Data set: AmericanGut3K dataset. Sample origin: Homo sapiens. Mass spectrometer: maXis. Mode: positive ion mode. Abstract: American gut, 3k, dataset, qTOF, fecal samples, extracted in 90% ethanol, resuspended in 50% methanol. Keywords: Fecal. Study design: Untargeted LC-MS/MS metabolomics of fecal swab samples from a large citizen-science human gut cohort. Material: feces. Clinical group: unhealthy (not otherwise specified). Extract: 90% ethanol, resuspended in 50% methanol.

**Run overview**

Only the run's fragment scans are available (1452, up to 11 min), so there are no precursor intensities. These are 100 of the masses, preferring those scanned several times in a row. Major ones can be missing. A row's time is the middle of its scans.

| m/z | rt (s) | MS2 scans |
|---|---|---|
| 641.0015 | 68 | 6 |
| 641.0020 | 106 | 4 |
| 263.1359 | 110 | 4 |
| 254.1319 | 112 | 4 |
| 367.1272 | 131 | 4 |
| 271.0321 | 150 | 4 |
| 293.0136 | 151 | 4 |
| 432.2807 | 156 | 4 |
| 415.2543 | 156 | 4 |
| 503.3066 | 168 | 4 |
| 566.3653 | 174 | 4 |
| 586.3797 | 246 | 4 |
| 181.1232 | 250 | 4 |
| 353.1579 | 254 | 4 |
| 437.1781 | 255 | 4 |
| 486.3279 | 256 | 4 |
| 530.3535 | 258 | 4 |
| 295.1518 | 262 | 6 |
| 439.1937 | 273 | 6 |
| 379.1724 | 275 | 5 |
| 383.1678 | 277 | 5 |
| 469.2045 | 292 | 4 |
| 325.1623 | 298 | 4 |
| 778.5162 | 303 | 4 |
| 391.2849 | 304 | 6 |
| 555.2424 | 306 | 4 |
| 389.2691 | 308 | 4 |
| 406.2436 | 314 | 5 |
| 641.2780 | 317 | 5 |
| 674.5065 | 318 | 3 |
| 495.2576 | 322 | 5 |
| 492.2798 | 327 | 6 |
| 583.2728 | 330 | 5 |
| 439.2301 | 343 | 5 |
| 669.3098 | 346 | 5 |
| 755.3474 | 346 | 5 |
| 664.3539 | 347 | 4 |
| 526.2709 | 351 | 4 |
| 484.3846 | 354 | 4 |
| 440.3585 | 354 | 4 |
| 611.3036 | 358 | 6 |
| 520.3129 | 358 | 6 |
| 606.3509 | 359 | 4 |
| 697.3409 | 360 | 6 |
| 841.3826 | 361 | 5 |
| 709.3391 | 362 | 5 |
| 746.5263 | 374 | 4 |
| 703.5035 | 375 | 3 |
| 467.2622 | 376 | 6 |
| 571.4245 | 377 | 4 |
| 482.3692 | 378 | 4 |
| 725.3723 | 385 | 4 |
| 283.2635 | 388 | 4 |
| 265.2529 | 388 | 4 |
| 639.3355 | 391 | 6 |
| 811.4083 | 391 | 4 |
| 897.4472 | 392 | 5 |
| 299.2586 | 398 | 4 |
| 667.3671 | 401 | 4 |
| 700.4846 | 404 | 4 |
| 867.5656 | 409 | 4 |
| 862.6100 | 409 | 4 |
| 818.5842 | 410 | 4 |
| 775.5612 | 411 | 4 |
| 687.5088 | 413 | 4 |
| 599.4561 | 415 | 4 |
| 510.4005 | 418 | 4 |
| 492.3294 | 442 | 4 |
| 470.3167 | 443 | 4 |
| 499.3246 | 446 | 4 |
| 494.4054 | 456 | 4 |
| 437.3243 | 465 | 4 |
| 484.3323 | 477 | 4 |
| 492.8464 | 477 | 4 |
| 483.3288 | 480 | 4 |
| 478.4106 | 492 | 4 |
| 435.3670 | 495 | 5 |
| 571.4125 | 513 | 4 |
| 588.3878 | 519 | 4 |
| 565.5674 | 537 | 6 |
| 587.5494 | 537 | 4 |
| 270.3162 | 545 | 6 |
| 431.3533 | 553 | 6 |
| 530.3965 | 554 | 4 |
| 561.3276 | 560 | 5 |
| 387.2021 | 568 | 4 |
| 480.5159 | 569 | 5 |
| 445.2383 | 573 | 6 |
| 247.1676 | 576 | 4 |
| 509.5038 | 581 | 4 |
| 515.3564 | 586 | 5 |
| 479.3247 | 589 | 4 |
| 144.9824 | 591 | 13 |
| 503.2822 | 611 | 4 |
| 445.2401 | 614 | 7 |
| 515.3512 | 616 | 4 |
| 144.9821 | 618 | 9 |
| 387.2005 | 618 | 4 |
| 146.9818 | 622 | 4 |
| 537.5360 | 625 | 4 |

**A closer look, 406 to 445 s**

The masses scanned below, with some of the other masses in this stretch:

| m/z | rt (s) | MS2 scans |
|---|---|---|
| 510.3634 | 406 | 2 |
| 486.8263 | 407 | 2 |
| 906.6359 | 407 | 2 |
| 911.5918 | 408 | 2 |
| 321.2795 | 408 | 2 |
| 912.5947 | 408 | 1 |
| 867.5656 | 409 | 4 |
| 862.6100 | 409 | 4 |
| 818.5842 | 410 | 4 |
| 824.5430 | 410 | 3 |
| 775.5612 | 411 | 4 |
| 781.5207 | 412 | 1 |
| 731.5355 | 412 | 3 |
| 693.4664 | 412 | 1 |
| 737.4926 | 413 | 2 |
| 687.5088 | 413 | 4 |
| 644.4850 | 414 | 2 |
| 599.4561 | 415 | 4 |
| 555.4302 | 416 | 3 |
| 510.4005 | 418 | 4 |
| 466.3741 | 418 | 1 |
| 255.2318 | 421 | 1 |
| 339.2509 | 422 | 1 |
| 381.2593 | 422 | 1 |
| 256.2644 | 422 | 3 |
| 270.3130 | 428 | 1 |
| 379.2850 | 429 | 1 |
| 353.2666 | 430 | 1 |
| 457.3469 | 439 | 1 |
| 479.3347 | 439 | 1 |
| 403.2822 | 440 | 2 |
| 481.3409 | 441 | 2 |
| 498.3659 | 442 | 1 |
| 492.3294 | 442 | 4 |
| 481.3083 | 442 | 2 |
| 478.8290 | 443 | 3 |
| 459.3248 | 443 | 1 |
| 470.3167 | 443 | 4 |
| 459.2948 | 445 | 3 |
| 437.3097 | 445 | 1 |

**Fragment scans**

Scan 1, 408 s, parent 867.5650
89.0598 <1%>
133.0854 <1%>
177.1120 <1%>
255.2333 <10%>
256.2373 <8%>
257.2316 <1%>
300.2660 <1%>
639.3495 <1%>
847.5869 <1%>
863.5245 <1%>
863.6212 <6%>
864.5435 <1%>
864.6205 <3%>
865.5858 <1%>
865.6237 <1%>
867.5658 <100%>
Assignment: Best ion formula, uncertain: C42H84NaO16+. This ion alone may not settle the call.

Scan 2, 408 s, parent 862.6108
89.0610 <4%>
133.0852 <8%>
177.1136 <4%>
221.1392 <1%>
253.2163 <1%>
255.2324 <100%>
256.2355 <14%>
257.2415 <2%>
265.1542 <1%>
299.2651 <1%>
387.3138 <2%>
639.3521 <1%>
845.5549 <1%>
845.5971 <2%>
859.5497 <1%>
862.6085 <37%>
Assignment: Likely CCCCCCCCCCCCCC(=O)OCCOCCOCCOCCOCCOCCOCCOCCOCCOCCOCCOCCOCCOCCO or a close isomer (C42H84O16, [M+NH4]+). Estimated probability 0.78. Class: Fatty Acyls.
Assigned peaks: 133.0852 C6H13O3+; 255.2324 C16H31O2+; 862.6085 C42H88NO16+ precursor

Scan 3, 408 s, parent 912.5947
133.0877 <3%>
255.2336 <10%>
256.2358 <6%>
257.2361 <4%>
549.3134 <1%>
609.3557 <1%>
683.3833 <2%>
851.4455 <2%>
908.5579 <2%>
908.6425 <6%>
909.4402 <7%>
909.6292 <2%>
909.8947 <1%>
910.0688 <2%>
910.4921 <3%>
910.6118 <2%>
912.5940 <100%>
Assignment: Best ion formula, uncertain: C49H87NO12P+. This scan alone may not settle the call.

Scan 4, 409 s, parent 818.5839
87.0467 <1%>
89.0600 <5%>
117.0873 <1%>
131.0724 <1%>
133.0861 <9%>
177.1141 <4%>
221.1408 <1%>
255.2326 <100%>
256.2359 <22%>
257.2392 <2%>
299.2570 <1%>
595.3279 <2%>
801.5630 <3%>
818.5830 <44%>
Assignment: Likely CCCCCCCCCCCCCC(=O)OCCOCCOCCOCCOCCOCCOCCOCCOCCOCCOCCOCCOCCO or a close isomer (C40H80O15, [M+NH4]+). Estimated probability 0.78. Class: Fatty Acyls.
Assigned peaks: 89.0600 C4H9O2+; 133.0861 C6H13O3+; 255.2326 C16H31O2+; 818.5830 C40H84NO15+ precursor

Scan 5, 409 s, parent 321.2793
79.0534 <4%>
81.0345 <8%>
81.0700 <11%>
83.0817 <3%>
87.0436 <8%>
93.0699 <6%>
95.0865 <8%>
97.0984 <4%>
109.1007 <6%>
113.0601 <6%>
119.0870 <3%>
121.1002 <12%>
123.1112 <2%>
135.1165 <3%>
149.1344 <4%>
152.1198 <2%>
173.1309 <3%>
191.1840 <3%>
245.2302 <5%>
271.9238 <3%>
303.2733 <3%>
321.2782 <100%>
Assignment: Tentatively the lipid FA 21:3 (C21H36O2, [M+H]+).

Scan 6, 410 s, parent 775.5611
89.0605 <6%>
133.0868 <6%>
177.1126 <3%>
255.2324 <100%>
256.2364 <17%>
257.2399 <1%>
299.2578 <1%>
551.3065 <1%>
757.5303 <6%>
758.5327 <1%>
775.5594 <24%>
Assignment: Best ion formula, uncertain: C39H81O14+. What was isolated is the M+2 isotope of that ion. Estimated probability 0.69.

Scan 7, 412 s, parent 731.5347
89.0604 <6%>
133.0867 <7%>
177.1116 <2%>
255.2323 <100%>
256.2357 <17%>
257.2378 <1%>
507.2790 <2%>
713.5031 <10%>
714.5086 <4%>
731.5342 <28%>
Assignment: Best ion formula, uncertain: C37H77O13+. What was isolated is the M+2 isotope of that ion. Estimated probability 0.72.

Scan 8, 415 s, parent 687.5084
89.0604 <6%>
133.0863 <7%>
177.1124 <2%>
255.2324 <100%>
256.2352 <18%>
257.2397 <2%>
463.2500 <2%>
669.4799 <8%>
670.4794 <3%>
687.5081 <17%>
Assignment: Best ion formula, uncertain: C35H73O12+. What was isolated is the M+2 isotope of that ion. Estimated probability 0.71.

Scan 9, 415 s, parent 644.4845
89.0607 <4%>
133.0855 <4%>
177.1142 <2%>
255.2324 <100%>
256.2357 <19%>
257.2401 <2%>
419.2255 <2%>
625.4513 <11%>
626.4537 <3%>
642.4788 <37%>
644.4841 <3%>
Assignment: Best ion formula, uncertain: C34H71KNO7+. This ion alone may not settle the call. Estimated probability 0.60.
Assigned peaks: 255.2324 C16H31O2+

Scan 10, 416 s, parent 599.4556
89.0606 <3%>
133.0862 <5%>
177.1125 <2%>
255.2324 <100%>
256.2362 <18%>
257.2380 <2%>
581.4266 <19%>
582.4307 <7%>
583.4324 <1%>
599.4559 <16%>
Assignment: Best ion formula, uncertain: C31H65O10+. What was isolated is the M+2 isotope of that ion. Estimated probability 0.58.

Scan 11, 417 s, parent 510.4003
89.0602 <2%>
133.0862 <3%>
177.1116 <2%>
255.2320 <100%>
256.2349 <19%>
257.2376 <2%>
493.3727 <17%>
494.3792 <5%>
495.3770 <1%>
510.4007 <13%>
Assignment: Tentatively CCCCCCCCCCCCCC(=O)OCCOCCOCCOCCOCCOCCO or a related isomer (C26H52O8, [M+NH4]+). Estimated probability 0.60. Class: Fatty Acyls.
Assigned peaks: 255.2320 C16H31O2+; 493.3727 C26H53O8+; 510.4007 C26H56NO8+ precursor

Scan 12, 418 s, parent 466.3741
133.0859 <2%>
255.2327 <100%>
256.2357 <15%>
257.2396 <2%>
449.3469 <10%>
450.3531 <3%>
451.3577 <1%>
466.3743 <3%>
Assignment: Tentatively CCCCCCCCCCCCCC(=O)OCCOCCOCCOCCOCCO or a related isomer (C24H48O7, [M+NH4]+). Estimated probability 0.67. Class: Fatty Acyls.
Assigned peaks: 255.2327 C16H31O2+; 449.3469 C24H49O7+; 466.3743 C24H52NO7+ precursor

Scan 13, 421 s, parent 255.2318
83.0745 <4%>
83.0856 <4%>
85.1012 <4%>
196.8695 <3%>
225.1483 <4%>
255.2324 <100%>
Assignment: C16H31O2+; most likely C16H30O2 as [M+H]+. No structure assigned.

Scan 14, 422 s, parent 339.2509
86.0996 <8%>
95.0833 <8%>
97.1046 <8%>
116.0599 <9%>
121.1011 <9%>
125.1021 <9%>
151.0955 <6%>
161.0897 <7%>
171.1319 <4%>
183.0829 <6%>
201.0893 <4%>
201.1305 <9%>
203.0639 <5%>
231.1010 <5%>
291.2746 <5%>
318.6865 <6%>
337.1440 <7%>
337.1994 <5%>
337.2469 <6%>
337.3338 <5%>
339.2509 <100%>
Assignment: Best ion formula, uncertain: C20H35O4+. This scan alone may not settle the call.

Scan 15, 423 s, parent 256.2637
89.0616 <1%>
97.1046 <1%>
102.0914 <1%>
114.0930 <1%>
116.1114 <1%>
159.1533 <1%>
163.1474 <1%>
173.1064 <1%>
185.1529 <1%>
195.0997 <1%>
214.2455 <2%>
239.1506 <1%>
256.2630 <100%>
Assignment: Ion formula C16H34NO+; adduct and structure open. This scan alone may not settle the call.

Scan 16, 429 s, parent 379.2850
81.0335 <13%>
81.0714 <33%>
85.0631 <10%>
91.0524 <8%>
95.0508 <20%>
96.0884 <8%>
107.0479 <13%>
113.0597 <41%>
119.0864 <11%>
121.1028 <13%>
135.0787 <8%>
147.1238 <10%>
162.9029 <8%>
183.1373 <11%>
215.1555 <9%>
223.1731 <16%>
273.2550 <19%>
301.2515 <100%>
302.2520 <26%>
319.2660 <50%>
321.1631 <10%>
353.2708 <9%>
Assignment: Ion formula C23H39O4+; adduct and structure open. This scan alone may not settle the call.

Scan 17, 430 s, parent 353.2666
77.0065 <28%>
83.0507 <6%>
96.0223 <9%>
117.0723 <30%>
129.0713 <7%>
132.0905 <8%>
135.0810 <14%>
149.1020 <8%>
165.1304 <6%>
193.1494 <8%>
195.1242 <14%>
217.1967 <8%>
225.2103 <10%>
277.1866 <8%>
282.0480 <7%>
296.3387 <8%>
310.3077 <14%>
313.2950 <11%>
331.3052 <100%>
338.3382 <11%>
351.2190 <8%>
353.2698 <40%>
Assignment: Ion formula C19H38NaO4+; adduct and structure open. This ion alone may not settle the call. Much of the strong signal is not assigned to this ion.

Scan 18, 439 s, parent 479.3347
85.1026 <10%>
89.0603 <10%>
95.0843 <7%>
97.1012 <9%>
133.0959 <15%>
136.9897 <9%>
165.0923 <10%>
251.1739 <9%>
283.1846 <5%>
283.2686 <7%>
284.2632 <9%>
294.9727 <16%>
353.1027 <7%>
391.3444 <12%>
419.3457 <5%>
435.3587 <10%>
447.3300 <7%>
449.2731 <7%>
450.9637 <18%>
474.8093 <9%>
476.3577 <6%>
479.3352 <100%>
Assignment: Best ion formula, uncertain: C28H47O6+. This scan alone may not settle the call.

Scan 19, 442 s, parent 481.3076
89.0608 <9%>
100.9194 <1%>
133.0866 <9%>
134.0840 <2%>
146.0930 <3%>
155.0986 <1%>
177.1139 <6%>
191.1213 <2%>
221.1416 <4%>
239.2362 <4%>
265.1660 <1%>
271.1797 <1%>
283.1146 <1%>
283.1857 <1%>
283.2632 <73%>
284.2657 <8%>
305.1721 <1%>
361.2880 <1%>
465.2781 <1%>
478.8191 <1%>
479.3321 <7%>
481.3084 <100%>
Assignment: Best ion formula, uncertain: C29H46KO3+. This ion alone may not settle the call. Estimated probability 0.71.
Assigned peaks: 239.2362 C16H31O+; 283.2632 C18H35O2+; 481.3084 C29H46KO3+ precursor

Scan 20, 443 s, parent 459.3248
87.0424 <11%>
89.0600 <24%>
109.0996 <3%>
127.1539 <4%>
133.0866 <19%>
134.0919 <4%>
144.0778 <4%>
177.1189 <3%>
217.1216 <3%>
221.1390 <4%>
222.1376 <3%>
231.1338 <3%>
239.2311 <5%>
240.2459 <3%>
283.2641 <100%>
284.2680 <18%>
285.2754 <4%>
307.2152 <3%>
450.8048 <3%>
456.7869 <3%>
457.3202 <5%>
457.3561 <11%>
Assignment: Best ion formula, uncertain: C27H43N2O4+. This scan alone may not settle the call. Estimated probability 0.66.
Assigned peaks: 283.2641 C18H35O2+

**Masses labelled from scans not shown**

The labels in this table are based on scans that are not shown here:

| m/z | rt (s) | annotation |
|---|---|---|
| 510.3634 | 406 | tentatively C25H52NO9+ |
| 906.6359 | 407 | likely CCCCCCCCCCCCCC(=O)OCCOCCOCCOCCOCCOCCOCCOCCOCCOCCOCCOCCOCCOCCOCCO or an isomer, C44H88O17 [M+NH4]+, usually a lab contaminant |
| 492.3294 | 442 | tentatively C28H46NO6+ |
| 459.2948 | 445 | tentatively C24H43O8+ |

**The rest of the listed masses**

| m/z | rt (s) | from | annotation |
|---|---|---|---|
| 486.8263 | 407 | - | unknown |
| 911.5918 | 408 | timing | probably [M+Na]+ of the molecule that gives 906.6359 (C44H88O17), usually a lab contaminant |
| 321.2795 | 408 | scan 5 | tentatively FA 21:3, C21H36O2 [M+H]+ |
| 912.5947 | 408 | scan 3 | tentatively C49H87NO12P+ |
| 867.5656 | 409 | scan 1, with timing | probably [M+Na]+ of the molecule that gives 862.6100 (C42H84O16), usually a lab contaminant |
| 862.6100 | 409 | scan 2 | likely CCCCCCCCCCCCCC(=O)OCCOCCOCCOCCOCCOCCOCCOCCOCCOCCOCCOCCOCCOCCO or an isomer, C42H84O16 [M+NH4]+, usually a lab contaminant |
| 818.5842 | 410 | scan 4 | likely CCCCCCCCCCCCCC(=O)OCCOCCOCCOCCOCCOCCOCCOCCOCCOCCOCCOCCOCCO or an isomer, C40H80O15 [M+NH4]+, usually a lab contaminant |
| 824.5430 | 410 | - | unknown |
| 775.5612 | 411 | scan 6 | perhaps an isotope peak of C39H81O14+ |
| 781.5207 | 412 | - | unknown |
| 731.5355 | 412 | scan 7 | perhaps an isotope peak of C37H77O13+ |
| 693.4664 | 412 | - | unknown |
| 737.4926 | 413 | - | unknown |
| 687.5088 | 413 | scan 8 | perhaps an isotope peak of C35H73O12+ |
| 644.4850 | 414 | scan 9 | tentatively C34H71KNO7+ |
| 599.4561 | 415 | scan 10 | perhaps an isotope peak of C31H65O10+ |
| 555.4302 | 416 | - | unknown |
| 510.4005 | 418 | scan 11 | tentatively CCCCCCCCCCCCCC(=O)OCCOCCOCCOCCOCCOCCO or an isomer, C26H52O8 [M+NH4]+, usually a lab contaminant |
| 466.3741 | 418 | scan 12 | tentatively CCCCCCCCCCCCCC(=O)OCCOCCOCCOCCOCCO or an isomer, C24H48O7 [M+NH4]+, usually a lab contaminant |
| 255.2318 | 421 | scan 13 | probably C16H30O2 [M+H]+ |
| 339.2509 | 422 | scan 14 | tentatively C20H35O4+ |
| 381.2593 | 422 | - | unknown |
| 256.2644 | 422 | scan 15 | probably C16H34NO+ |
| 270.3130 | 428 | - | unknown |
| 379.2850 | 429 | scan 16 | probably C23H39O4+ |
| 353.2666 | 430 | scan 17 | probably C19H38NaO4+ (the spectrum may be mixed) |
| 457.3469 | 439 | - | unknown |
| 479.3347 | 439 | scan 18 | tentatively C28H47O6+ |
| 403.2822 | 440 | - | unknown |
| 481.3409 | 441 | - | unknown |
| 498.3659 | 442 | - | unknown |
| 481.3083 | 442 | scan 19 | tentatively C29H46KO3+ |
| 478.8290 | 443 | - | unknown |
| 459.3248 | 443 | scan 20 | tentatively C27H43N2O4+ |
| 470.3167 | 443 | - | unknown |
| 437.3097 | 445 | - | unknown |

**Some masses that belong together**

- At 407 s, 2 masses probably come from one molecule, likely CCCCCCCCCCCCCC(=O)OCCOCCOCCOCCOCCOCCOCCOCCOCCOCCOCCOCCOCCOCCOCCO or an isomer (C44H88O17), usually a lab contaminant: 906.6359 [M+NH4]+ and 911.5918 [M+Na]+.
- At 409 s, 2 masses probably come from one molecule, likely CCCCCCCCCCCCCC(=O)OCCOCCOCCOCCOCCOCCOCCOCCOCCOCCOCCOCCOCCOCCO or an isomer (C42H84O16), usually a lab contaminant: 862.6100 [M+NH4]+ and 867.5656 [M+Na]+.